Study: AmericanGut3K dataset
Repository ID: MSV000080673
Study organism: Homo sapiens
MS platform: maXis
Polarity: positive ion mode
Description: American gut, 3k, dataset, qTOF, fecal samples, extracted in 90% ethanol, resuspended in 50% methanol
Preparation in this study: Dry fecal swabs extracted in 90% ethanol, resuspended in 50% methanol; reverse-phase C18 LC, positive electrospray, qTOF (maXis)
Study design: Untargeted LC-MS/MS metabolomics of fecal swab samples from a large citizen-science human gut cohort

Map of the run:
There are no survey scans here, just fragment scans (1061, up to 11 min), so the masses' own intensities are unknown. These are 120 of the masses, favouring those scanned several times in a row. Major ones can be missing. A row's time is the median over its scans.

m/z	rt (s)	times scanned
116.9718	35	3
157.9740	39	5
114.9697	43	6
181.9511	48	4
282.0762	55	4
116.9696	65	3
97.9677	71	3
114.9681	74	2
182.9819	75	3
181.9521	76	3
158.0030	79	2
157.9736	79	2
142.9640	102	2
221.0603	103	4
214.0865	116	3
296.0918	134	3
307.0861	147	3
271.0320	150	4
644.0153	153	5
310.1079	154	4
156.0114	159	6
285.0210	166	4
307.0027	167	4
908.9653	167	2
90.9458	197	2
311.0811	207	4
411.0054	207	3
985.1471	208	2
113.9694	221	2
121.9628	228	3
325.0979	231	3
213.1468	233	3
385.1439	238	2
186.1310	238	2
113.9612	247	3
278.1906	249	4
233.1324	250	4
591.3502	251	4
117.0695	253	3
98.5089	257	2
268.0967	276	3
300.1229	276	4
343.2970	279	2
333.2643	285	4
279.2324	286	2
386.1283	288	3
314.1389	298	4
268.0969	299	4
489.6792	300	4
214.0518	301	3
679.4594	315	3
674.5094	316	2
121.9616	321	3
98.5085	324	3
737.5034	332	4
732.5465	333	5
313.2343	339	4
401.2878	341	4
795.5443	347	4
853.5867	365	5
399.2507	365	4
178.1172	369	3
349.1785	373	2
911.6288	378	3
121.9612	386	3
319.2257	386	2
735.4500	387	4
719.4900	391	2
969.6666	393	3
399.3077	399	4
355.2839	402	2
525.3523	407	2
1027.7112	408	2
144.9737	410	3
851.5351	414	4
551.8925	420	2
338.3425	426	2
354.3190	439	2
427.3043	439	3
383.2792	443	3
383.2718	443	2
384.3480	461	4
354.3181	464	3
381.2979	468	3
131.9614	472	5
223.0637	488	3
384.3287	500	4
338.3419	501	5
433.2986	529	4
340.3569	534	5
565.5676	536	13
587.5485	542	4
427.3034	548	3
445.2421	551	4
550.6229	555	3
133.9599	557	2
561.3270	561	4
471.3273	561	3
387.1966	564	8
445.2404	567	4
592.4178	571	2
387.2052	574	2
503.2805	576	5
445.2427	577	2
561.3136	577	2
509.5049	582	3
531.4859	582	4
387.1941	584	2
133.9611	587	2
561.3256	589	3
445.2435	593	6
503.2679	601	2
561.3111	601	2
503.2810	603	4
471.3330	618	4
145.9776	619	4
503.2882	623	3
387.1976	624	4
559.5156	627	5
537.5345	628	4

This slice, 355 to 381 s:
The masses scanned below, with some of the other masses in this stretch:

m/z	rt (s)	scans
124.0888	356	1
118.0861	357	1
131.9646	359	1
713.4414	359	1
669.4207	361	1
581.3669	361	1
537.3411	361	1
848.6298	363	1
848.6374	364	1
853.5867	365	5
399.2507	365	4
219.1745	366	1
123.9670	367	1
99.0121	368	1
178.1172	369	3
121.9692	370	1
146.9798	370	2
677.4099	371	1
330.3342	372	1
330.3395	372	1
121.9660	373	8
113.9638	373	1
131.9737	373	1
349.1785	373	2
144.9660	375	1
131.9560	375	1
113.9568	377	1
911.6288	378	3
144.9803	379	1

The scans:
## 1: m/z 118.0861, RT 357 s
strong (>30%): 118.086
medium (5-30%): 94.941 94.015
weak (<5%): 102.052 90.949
Composition C5H12NO2+; not identified further.

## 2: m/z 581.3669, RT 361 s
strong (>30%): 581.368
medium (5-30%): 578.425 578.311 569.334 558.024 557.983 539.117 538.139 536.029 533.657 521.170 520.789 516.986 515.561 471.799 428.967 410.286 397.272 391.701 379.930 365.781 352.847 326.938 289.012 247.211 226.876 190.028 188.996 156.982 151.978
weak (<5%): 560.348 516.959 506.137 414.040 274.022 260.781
Tentative composition C30H54NaO9+. Another ion of the same compound would help confirm this.

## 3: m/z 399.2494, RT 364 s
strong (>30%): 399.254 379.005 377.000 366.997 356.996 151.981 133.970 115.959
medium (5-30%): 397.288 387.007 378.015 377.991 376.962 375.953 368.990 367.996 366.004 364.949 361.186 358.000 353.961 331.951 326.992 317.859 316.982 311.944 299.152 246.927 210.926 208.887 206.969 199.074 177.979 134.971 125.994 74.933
Tentative composition C18H40O7P+. This scan alone may not settle the call. Some main peaks are unassigned, so the spectrum may be mixed.

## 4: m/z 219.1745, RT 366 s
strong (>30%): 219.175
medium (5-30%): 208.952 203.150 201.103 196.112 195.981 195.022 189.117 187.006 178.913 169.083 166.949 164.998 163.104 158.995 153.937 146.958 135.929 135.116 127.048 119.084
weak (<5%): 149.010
Composition C15H23O+; not identified further. This scan alone may not settle the call.

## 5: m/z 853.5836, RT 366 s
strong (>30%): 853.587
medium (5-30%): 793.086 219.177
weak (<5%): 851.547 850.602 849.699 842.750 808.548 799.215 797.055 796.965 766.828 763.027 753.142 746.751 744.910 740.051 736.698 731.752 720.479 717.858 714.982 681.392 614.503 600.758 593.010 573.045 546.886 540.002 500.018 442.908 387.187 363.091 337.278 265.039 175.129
Tentative composition C42H86NaO15+. Another ion of the same compound would help confirm this.

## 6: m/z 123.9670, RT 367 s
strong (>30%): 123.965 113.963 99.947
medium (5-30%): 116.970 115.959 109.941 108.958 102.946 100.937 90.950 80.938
Likely inorganic or metal-containing ion. (p = 0.80)

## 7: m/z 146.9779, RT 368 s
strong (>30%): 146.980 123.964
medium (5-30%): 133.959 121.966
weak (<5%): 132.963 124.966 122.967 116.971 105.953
Likely inorganic or metal-containing ion. (p = 0.80)

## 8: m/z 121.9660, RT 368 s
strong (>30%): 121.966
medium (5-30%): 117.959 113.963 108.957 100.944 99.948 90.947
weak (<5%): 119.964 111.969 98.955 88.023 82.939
Likely inorganic or metal-containing ion. (p = 0.80)

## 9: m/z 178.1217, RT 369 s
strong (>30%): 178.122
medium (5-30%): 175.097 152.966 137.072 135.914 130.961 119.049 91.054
Tentative composition C11H16NO+.

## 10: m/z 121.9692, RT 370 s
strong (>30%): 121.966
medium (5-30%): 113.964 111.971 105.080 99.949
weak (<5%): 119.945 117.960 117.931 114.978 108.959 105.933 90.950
Likely inorganic or metal-containing ion. (p = 0.80)

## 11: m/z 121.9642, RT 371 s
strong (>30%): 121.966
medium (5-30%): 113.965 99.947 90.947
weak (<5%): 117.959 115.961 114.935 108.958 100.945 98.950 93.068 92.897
Likely inorganic or metal-containing ion. (p = 0.80)

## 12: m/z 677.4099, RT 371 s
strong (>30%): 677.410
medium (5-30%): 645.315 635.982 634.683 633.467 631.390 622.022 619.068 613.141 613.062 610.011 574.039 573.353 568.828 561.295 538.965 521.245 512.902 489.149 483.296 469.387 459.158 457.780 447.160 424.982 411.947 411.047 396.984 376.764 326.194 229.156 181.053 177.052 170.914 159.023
Tentative composition C34H61O13+. This scan alone may not settle the call.

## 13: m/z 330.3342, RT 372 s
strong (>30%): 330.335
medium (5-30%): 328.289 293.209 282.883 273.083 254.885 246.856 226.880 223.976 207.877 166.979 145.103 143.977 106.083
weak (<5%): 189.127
Tentative composition C20H44NO2+. This scan alone may not settle the call.

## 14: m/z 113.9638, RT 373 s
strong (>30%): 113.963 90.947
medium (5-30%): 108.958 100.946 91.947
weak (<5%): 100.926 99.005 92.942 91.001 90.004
Likely inorganic or metal-containing ion. (p = 0.80)

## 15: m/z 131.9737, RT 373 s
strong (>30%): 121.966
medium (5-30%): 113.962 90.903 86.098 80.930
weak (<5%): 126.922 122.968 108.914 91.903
Likely inorganic or metal-containing ion. (p = 0.80)

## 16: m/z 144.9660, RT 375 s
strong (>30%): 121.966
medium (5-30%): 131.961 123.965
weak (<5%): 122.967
Likely inorganic or metal-containing ion. (p = 0.80)

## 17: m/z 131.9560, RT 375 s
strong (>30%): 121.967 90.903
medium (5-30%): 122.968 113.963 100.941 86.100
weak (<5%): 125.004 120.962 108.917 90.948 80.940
Likely inorganic or metal-containing ion. (p = 0.80)

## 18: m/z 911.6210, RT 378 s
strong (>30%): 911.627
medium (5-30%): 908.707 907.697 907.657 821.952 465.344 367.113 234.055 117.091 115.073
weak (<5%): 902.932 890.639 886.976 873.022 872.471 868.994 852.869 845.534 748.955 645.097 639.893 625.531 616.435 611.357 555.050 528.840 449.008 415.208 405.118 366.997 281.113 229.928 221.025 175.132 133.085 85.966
Tentative composition C45H92NaO16+. Another ion of the same compound would help confirm this.

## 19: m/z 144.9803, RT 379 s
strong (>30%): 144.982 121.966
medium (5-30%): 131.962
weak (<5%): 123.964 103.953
Likely inorganic or metal-containing ion. (p = 0.80)

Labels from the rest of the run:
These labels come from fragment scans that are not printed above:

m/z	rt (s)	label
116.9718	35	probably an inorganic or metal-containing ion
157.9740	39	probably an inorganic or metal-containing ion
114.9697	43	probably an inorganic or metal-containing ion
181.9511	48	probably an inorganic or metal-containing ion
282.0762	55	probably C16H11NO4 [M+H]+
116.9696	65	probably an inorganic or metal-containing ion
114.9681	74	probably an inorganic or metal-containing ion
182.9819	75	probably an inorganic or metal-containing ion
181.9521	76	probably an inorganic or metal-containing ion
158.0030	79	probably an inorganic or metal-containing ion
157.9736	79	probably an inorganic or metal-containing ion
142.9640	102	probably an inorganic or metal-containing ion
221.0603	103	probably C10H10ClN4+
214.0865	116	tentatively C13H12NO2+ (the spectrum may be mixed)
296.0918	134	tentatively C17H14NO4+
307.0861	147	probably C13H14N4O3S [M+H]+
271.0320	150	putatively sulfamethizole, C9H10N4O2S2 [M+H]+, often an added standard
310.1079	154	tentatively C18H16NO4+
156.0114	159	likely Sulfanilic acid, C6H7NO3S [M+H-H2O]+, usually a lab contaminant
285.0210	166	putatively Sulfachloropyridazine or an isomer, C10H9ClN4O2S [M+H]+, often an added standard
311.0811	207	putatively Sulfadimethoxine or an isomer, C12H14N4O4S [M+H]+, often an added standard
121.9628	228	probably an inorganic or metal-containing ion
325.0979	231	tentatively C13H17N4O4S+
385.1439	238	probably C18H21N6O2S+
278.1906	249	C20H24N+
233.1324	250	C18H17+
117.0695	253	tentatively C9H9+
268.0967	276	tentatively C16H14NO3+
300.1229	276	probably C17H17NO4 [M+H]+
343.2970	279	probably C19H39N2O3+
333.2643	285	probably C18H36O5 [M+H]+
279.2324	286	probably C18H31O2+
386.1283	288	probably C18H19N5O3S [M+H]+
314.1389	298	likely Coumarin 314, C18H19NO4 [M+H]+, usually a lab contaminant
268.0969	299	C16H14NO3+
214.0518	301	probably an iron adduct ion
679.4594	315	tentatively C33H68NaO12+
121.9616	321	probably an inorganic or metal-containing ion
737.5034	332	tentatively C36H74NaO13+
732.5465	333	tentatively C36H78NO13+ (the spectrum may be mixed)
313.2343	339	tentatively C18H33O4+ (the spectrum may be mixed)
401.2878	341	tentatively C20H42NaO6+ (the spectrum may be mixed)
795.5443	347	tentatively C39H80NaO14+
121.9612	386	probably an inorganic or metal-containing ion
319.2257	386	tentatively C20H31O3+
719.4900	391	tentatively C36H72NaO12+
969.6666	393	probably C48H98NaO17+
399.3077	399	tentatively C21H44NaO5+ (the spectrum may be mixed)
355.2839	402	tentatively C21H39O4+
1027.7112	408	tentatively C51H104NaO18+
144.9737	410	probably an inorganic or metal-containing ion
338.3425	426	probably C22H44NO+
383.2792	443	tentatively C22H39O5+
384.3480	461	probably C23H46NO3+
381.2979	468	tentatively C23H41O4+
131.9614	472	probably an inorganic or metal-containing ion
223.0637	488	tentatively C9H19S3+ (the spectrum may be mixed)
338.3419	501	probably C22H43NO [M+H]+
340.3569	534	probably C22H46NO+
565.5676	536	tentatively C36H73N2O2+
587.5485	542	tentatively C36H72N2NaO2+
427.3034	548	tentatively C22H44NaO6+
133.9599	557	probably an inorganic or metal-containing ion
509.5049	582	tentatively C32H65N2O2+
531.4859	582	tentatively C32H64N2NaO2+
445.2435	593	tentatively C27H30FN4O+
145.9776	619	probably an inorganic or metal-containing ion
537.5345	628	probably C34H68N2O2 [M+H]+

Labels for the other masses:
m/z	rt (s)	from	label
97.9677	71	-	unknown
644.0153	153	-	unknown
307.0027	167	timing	probably [M+Na]+ of the molecule that gives 285.0210 (putatively Sulfachloropyridazine or an isomer), often an added standard
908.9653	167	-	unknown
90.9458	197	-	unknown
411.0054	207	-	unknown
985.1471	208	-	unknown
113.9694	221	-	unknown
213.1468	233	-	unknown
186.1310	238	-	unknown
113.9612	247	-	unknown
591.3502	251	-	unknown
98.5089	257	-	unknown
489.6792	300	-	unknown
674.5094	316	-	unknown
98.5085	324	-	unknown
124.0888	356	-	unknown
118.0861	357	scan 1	probably C5H12NO2+
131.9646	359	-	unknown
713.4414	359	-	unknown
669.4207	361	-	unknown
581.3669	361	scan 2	tentatively C30H54NaO9+
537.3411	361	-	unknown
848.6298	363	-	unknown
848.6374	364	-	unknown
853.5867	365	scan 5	tentatively C42H86NaO15+
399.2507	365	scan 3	tentatively C18H40O7P+ (the spectrum may be mixed)
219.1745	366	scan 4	probably C15H23O+
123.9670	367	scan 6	probably an inorganic or metal-containing ion
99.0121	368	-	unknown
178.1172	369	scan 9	tentatively C11H16NO+
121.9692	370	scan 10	probably an inorganic or metal-containing ion
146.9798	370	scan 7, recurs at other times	probably an inorganic or metal-containing ion (perhaps background, or a peak's tail)
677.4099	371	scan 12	tentatively C34H61O13+
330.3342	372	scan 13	tentatively C20H44NO2+
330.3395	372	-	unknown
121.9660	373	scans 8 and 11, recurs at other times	probably an inorganic or metal-containing ion (perhaps background, or a peak's tail)
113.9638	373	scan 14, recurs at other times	probably an inorganic or metal-containing ion (perhaps background, or a peak's tail)
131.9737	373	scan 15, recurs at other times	probably an inorganic or metal-containing ion (perhaps background, or a peak's tail)
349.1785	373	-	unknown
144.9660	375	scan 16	probably an inorganic or metal-containing ion
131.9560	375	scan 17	probably an inorganic or metal-containing ion
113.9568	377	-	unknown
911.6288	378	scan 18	tentatively C45H92NaO16+
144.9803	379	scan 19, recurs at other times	probably an inorganic or metal-containing ion (perhaps background, or a peak's tail)
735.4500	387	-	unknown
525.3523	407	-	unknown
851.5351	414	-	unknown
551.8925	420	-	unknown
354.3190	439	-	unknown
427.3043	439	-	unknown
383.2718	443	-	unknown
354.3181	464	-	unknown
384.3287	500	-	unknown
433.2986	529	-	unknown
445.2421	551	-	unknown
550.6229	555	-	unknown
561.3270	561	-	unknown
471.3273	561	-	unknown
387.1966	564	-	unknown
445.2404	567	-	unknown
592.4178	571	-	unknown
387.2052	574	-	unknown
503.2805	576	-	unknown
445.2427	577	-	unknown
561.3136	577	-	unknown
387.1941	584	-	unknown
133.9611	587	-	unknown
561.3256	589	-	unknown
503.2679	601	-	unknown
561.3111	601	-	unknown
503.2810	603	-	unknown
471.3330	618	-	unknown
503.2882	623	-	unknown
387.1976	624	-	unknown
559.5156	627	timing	probably [M+Na]+ of the molecule that gives 537.5345 (C34H68N2O2)

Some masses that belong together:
- At 166 s, 2 masses probably come from one molecule, putatively Sulfachloropyridazine or an isomer (C10H9ClN4O2S), often an added standard: 285.0210 [M+H]+ and 307.0027 [M+Na]+.
- At 628 s, 2 masses probably come from one molecule, C34H68N2O2: 537.5345 [M+H]+ and 559.5156 [M+Na]+.